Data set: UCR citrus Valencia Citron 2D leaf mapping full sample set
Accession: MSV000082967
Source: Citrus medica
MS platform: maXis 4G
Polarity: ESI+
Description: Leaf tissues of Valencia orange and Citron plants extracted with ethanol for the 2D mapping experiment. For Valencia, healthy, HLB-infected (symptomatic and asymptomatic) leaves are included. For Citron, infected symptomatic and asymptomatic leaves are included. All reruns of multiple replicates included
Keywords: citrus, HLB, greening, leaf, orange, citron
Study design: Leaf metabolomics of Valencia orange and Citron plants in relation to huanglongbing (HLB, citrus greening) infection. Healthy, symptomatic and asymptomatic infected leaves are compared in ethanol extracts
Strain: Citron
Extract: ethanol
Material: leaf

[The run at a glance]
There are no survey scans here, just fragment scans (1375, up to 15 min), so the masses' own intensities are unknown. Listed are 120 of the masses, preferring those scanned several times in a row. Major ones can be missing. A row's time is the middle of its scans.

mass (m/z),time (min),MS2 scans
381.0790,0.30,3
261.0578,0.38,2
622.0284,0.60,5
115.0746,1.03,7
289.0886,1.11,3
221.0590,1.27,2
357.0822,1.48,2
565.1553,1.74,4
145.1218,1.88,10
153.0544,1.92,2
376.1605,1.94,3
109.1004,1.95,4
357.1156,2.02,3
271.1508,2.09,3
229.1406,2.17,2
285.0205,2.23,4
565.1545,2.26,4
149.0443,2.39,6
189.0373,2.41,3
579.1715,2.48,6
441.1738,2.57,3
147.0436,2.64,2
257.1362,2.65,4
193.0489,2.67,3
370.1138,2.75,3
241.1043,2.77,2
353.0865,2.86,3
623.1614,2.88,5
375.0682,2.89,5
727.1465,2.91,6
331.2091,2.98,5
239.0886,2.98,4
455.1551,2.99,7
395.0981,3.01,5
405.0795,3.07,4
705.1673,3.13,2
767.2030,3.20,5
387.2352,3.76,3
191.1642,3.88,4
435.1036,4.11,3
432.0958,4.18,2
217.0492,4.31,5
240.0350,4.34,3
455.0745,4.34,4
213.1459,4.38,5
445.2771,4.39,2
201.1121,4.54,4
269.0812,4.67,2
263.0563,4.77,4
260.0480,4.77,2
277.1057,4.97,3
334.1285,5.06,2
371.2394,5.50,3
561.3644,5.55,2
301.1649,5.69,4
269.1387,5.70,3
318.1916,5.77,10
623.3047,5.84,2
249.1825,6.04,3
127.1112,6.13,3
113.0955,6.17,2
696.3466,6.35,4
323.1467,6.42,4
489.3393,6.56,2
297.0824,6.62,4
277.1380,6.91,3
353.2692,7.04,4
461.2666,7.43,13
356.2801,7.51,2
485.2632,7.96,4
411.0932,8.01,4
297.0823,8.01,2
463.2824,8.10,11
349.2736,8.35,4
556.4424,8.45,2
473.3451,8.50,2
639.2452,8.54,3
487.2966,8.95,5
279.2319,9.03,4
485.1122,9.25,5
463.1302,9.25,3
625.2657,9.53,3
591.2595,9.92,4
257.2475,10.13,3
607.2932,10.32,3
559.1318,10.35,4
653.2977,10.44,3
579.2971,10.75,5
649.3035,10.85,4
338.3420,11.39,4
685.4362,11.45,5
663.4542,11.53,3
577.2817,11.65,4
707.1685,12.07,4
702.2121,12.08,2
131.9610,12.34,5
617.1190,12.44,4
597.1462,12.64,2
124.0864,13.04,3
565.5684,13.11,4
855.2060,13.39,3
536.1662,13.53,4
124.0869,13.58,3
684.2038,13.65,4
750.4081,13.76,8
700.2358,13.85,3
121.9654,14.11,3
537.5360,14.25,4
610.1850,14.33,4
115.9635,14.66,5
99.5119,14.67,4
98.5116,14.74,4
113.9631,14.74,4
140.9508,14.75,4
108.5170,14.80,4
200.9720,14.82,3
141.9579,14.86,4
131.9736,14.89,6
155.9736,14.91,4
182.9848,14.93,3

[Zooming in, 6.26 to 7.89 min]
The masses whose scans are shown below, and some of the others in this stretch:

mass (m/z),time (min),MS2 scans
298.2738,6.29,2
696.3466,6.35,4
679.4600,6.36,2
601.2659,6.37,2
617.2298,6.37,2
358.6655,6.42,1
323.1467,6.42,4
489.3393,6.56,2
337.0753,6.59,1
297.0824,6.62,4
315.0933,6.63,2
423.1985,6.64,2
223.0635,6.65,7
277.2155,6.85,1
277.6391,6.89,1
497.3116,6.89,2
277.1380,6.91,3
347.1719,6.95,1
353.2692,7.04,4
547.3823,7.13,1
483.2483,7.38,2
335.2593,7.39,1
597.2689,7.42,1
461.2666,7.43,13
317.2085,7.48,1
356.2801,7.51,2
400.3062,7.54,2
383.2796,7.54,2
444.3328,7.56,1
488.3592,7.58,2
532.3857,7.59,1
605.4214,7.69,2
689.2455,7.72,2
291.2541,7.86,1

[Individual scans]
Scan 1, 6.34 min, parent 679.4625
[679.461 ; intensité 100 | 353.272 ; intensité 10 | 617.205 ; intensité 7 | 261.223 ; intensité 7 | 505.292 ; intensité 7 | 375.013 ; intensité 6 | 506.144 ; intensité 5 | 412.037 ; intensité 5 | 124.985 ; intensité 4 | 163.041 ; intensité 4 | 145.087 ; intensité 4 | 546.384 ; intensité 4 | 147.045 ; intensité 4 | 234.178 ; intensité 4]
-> Tentative composition C33H68NaO12+. This ion alone may not settle the call.

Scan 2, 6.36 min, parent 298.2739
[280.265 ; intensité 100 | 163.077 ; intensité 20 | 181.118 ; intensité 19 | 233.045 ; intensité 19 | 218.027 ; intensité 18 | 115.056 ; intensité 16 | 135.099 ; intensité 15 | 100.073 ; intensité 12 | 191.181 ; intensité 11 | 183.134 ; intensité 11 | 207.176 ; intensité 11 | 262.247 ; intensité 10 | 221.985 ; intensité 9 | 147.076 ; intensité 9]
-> Ion formula C18H36NO2+; adduct and structure open. Much of the strong signal is not assigned to this ion.

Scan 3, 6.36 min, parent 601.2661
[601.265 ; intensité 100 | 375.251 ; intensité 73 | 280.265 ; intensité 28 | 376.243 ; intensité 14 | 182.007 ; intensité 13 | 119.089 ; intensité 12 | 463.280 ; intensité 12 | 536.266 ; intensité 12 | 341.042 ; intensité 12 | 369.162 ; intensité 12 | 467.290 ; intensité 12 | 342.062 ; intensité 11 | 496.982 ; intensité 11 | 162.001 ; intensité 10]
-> Tentative composition C27H46NaO11S+. This ion alone may not settle the call.

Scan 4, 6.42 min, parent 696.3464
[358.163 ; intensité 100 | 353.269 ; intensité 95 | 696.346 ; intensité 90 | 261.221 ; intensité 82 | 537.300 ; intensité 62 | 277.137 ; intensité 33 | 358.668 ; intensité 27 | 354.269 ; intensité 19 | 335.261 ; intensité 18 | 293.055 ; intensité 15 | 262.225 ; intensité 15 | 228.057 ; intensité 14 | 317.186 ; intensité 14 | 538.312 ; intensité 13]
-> Formula C39H43F2N7O3 ([M+H]+), rings plus double bonds: 21. No structure assigned.

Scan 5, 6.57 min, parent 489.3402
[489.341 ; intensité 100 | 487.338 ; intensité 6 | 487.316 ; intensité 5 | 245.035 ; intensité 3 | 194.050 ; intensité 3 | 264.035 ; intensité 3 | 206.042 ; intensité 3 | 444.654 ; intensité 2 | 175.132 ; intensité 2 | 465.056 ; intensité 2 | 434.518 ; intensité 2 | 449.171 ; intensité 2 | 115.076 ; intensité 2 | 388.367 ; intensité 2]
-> Tentative composition C24H50NaO8+. This ion alone may not settle the call.

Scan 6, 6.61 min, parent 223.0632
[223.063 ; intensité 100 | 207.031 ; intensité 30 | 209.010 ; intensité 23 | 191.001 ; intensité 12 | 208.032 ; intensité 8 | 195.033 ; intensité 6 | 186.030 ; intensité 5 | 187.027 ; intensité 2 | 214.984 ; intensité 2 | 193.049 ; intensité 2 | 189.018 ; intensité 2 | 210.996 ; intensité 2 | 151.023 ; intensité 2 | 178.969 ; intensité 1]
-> Reads as siloxane background ion. A better scan would help confirm this.

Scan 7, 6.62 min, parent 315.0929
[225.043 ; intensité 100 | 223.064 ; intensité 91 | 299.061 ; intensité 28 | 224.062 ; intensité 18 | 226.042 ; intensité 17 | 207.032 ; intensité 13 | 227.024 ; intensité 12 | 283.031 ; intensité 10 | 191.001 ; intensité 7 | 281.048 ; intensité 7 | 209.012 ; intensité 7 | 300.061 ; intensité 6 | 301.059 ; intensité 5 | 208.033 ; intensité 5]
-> Reads as siloxane background ion.

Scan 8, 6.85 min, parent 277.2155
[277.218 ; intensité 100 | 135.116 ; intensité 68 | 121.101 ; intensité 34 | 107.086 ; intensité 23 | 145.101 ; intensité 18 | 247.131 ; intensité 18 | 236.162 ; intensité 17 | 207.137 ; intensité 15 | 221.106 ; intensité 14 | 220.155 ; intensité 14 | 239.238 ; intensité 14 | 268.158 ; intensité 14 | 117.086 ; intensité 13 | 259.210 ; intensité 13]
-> Tentative composition C18H29O2+.

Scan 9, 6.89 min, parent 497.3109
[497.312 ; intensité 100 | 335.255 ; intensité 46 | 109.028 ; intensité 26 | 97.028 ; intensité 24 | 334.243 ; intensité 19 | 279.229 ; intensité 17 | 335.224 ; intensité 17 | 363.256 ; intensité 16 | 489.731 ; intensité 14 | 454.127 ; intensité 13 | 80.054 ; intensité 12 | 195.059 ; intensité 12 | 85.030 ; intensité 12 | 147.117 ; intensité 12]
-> Tentative composition C27H45O8+.

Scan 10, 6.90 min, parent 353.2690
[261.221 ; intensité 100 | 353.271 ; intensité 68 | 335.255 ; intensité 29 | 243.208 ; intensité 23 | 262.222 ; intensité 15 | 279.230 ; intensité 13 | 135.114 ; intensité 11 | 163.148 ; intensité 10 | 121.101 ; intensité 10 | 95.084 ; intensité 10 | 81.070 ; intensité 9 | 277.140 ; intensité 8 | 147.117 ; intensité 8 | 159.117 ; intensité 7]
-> Tentative: MG 18:3 (C21H36O4, [M+H]+). Double-bond position and branching are not determined.
Peak assignments: 121.101 C9H13+; 147.117 C11H15+; 159.117 C12H15+; 163.148 C12H19+; 243.208 C18H27+; 261.221 C18H29O+ loss of C3H8O3; 279.230 C18H31O2+ loss of C3H6O2; 335.255 C21H35O3+ loss of H2O; 353.271 precursor

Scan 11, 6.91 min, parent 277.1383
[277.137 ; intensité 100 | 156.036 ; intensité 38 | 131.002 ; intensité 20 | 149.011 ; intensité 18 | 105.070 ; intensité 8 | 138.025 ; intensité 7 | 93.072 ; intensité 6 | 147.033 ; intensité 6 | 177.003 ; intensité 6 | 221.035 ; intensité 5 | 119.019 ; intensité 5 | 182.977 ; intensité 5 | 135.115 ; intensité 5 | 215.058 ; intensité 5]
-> Unassigned.

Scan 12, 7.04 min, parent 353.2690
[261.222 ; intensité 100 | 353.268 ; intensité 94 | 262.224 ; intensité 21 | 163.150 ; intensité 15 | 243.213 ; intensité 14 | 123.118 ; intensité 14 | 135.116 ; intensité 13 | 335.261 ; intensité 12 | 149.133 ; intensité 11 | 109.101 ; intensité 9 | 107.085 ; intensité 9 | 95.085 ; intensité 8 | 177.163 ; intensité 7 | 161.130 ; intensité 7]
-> Probably MG 18:3, C21H36O4, as [M+H]+.
Peak assignments: 95.085 C7H11+; 107.085 C8H11+; 109.101 C8H13+; 123.118 C9H15+; 135.116 C10H15+; 149.133 C11H17+; 177.163 C13H21+; 261.222 C18H29O+ loss of C3H8O3; 353.268 precursor

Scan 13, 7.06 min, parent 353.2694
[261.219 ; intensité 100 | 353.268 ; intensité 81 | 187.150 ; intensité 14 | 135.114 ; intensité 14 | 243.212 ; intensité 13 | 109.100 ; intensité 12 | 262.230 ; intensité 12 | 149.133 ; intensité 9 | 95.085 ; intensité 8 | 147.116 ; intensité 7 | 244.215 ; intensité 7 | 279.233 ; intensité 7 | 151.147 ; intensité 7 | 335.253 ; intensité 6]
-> Ion formula C21H37O4+; adduct and structure open.
Peak assignments: 95.085 C7H11+; 109.100 C8H13+; 147.116 C11H15+; 149.133 C11H17+; 151.147 C11H19+; 243.212 C18H27+; 261.219 C18H29O+ loss of C3H8O3; 279.233 C18H31O2+ loss of C3H6O2; 353.268 precursor

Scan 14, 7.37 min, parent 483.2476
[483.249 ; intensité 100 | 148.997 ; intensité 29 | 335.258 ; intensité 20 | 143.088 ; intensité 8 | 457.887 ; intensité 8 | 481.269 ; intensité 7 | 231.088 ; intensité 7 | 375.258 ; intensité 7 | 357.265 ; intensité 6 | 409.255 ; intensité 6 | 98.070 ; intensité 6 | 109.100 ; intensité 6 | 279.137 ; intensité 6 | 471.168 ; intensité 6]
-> Tentative composition C23H41NaO7P+. This ion alone may not settle the call.

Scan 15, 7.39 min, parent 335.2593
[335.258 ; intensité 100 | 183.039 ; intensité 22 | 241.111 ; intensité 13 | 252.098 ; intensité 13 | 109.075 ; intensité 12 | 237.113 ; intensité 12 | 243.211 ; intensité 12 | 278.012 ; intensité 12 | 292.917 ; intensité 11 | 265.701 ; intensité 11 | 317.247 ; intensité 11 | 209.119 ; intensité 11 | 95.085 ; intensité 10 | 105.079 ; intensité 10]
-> Tentative composition C21H35O3+. A better scan would help confirm this.

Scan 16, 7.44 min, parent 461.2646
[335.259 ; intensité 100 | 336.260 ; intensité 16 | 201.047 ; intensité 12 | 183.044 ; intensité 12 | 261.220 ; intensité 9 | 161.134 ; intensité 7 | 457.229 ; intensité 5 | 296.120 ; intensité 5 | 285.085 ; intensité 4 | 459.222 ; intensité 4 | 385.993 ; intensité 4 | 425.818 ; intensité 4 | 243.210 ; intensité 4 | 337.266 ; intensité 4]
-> Ion formula C23H42O7P+; adduct and structure open. A better scan would help confirm this.
Ranked candidates for C23H41O7P [M+H]+: CCC=CCC=CCC=CCCCCCCCC(=O)OCC(O)COP(=O)(O)OCC, p=0.31; CCCCCC=CCC=CCC=CCCCCC(=O)OCC(O)COP(=O)(O)OCC, p=0.17; something else, p=0.52
Peak assignments: 183.044 C12H7O2+; 243.210 C18H27+; 261.220 C18H29O+; 335.259 C21H35O3+

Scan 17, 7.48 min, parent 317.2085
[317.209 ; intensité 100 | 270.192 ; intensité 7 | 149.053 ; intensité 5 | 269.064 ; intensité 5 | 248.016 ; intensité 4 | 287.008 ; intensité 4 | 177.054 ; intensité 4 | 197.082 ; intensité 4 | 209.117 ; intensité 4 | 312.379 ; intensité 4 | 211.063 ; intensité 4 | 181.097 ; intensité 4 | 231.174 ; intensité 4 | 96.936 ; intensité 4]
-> Ion formula C18H30NaO3+; adduct and structure open. This ion alone may not settle the call.

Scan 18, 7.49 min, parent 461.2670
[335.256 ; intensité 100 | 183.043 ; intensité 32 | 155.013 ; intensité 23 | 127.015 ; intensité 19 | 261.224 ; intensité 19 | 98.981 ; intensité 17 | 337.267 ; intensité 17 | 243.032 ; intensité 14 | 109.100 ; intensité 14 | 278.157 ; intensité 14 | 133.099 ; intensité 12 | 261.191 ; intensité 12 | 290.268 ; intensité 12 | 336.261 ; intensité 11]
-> Ion formula C23H42O7P+; adduct and structure open.
Ranked candidates for C23H41O7P [M+H]+: CCC=CCC=CCC=CCCCCCCCC(=O)OCC(O)COP(=O)(O)OCC, p=0.38; CCCCCC=CCC=CCC=CCCCCC(=O)OCC(O)COP(=O)(O)OCC, p=0.21; something else, p=0.41
Peak assignments: 109.100 C8H13+; 127.015 C2H8O4P+; 335.256 C21H35O3+

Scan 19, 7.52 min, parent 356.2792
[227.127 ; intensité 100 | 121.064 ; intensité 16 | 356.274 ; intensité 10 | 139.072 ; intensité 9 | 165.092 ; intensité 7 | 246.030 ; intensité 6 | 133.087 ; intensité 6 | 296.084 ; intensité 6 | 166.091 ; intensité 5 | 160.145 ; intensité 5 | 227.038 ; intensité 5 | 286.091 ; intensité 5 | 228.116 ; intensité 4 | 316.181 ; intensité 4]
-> Tentative composition C20H38NO4+. A better scan would help confirm this.
Peak assignments: 121.064 C8H9O+; 165.092 C10H13O2+; 227.127 C12H19O4+; 356.274 precursor

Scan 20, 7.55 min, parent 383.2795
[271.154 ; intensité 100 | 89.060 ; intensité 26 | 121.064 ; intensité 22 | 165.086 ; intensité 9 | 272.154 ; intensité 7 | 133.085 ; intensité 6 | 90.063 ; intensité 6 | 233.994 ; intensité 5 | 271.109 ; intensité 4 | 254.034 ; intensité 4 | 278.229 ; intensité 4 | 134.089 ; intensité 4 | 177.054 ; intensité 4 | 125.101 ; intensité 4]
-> Tentatively Triton X-45(n=4), CC(C)(C)CC(C)(C)c1ccc(OCCOCCOCCOCCO)cc1 (C22H38O5, [M+H]+). Likely class: Benzene and substituted derivatives.
Ranked candidates for C22H38O5 [M+H]+: Triton X-45(n=4), CC(C)(C)CC(C)(C)c1ccc(OCCOCCOCCOCCO)cc1, p=0.64; something else, p=0.36
Peak assignments: 121.064 C8H9O+; 271.154 C14H23O5+

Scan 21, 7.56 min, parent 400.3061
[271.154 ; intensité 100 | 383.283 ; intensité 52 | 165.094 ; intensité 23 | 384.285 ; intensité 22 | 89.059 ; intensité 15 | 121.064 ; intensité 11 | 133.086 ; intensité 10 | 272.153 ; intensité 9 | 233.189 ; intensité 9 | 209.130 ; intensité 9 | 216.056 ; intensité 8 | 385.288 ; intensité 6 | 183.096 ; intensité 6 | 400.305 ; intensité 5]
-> Elutes with scan 20, and together they fit one molecule, C22H38O5, as [M+H]+ there and [M+NH4]+ here. Tentatively Triton X-45(n=4), CC(C)(C)CC(C)(C)c1ccc(OCCOCCOCCOCCO)cc1 (C22H38O5, [M+NH4]+). A better scan would help confirm this.
Ranked candidates for C22H38O5 [M+NH4]+: Triton X-45(n=4), CC(C)(C)CC(C)(C)c1ccc(OCCOCCOCCOCCO)cc1, p=0.65; something else, p=0.35
Peak assignments: 121.064 C8H9O+; 271.154 C14H23O5+; 400.305 precursor

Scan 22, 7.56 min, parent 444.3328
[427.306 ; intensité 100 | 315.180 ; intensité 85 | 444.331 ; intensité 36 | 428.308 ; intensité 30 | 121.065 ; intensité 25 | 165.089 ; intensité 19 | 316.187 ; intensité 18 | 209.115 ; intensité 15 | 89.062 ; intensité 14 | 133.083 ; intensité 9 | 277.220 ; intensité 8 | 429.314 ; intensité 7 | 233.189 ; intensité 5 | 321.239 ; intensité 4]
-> [M+NH4]+ of C24H42O6, probably CC(C)(C)CC(C)(C)c1ccc(OCCOCCOCCOCCOCCO)cc1.
Ranked candidates for C24H42O6 [M+NH4]+: CC(C)(C)CC(C)(C)c1ccc(OCCOCCOCCOCCOCCO)cc1, p=0.74; CCCCCC(C)(C)c1ccc(OCCOCCOCCOCCOCCO)cc1, p=0.05; something else, p=0.21
Peak assignments: 121.065 C8H9O+; 165.089 C10H13O2+; 209.115 C12H17O3+; 233.189 C16H25O+ from *CCOc1ccc(C(C)(C)CC(C)(C)C)cc1; 315.180 C16H27O6+ from *c1ccc(OCCOCCOCCOCCOCCO)cc1; 427.306 C24H43O6+ loss of NH3; 444.331 precursor

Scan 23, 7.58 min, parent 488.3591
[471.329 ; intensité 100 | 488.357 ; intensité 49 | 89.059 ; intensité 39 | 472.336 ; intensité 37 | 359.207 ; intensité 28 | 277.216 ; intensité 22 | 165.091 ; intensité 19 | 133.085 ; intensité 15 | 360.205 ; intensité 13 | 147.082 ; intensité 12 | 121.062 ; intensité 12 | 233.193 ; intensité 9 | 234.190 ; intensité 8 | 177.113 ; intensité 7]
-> [M+NH4]+ of C26H46O7, probably CC(C)(C)CC(C)(C)c1ccc(OCCOCCOCCOCCOCCOCCO)cc1. Likely class: Benzene and substituted derivatives.
Ranked candidates for C26H46O7 [M+NH4]+: CC(C)(C)CC(C)(C)c1ccc(OCCOCCOCCOCCOCCOCCO)cc1, p=0.74; something else, p=0.26
Peak assignments: 165.091 C10H13O2+; 359.207 C18H31O7+ from *c1ccc(OCCOCCOCCOCCOCCOCCO)cc1; 471.329 C26H47O7+ loss of NH3; 488.357 precursor

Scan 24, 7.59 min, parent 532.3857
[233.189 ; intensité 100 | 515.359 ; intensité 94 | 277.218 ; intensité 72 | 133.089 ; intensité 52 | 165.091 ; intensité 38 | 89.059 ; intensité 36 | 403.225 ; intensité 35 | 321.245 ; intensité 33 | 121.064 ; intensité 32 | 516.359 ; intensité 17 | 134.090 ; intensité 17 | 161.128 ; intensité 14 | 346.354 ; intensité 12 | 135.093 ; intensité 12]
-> Tentative composition C28H54NO8+.
Peak assignments: 121.064 C8H9O+; 165.091 C10H13O2+; 233.189 C16H25O+; 515.359 C28H51O8+ loss of NH3

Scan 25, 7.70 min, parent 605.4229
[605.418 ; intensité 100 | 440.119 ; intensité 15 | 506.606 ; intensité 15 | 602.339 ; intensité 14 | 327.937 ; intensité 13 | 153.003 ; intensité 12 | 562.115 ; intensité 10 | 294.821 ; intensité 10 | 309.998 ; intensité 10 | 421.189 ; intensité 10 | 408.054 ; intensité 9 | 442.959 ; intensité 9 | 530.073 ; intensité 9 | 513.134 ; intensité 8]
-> Tentative composition C30H62NaO10+. A better scan would help confirm this.

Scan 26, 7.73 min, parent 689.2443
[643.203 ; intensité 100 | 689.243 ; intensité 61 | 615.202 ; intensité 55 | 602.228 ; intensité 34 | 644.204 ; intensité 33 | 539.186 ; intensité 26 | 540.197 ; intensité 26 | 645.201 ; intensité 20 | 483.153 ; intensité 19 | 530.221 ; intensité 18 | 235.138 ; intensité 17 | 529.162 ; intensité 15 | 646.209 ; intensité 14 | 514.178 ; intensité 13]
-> Tentative composition C39H37N4O6S+.
Ranked candidates for C39H36N4O6S [M+H]+: CCOC(=O)C1=C(C)N=c2sc(=Cc3cc(C)n(-c4ccc(OCc5ccc(C#N)cc5)cc4)c3C)c(=O)n2C1c1cccc(OC)c1OC, p=0.15; something else, p=0.85
Peak assignments: 615.202 C36H31N4O4S+ loss of C3H6O2; 643.203 C37H31N4O5S+ loss of C2H6O; 645.201 C38H33N2O6S+ loss of CH4N2; 689.243 precursor

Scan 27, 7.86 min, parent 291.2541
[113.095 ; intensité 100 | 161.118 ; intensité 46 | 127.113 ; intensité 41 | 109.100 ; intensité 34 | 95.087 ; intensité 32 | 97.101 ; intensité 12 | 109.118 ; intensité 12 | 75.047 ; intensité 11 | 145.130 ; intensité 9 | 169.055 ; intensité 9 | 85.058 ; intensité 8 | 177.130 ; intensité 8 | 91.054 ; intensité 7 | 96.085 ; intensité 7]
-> Tentatively Luperox 101, CC(C)(C)OOC(C)(C)CCC(C)(C)OOC(C)(C)C (C16H34O4, [M+H]+). A better scan would help confirm this.
Ranked candidates for C16H34O4 [M+H]+: Luperox 101, CC(C)(C)OOC(C)(C)CCC(C)(C)OOC(C)(C)C, p=0.55; something else, p=0.45
Peak assignments: 91.054 C7H7+; 97.101 C7H13+; 109.100 C8H13+; 113.095 C7H13O+

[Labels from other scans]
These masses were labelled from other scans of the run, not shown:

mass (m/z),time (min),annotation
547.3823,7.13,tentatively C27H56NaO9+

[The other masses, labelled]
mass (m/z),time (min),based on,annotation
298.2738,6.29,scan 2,probably C18H36NO2+ (the spectrum may be mixed)
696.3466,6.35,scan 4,probably C39H43F2N7O3 [M+H]+
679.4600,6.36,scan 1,tentatively C33H68NaO12+
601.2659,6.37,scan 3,tentatively C27H46NaO11S+
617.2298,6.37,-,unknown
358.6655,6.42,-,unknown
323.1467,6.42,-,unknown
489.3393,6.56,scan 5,tentatively C24H50NaO8+
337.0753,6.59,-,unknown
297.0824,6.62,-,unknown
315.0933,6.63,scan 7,probably a siloxane background ion
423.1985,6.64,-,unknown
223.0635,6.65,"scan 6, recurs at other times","probably a siloxane background ion (perhaps background, or a peak's tail)"
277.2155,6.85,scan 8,tentatively C18H29O2+
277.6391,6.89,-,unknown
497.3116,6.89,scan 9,tentatively C27H45O8+
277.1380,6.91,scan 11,unknown
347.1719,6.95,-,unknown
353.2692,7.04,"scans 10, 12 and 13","likely MG 18:3, C21H36O4 [M+H]+"
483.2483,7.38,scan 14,tentatively C23H41NaO7P+
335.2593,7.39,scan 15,tentatively C21H35O3+
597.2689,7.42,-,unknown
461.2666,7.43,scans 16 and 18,probably C23H42O7P+
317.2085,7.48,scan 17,probably C18H30NaO3+
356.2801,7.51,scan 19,"tentatively C20H38NO4+, in a PEG-type series, so probably a contaminant"
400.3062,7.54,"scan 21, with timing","probably [M+NH4]+ of the molecule that gives 383.2796 (tentatively Triton X-45(n=4)), usually a lab contaminant"
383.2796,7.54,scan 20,"tentatively Triton X-45(n=4), C22H38O5 [M+H]+, usually a lab contaminant"
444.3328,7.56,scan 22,"likely CC(C)(C)CC(C)(C)c1ccc(OCCOCCOCCOCCOCCO)cc1, C24H42O6 [M+NH4]+, usually a lab contaminant"
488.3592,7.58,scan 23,"likely CC(C)(C)CC(C)(C)c1ccc(OCCOCCOCCOCCOCCOCCO)cc1, C26H46O7 [M+NH4]+, usually a lab contaminant"
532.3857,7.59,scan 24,"tentatively C28H54NO8+, in a PEG-type series, so probably a contaminant"
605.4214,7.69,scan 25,tentatively C30H62NaO10+
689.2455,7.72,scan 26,tentatively C39H37N4O6S+
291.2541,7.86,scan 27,"tentatively Luperox 101, C16H34O4 [M+H]+, usually a lab contaminant"

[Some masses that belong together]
- At 7.54 min, 2 masses probably come from one molecule, tentatively Triton X-45(n=4) (C22H38O5), usually a lab contaminant: 383.2796 [M+H]+ and 400.3062 [M+NH4]+.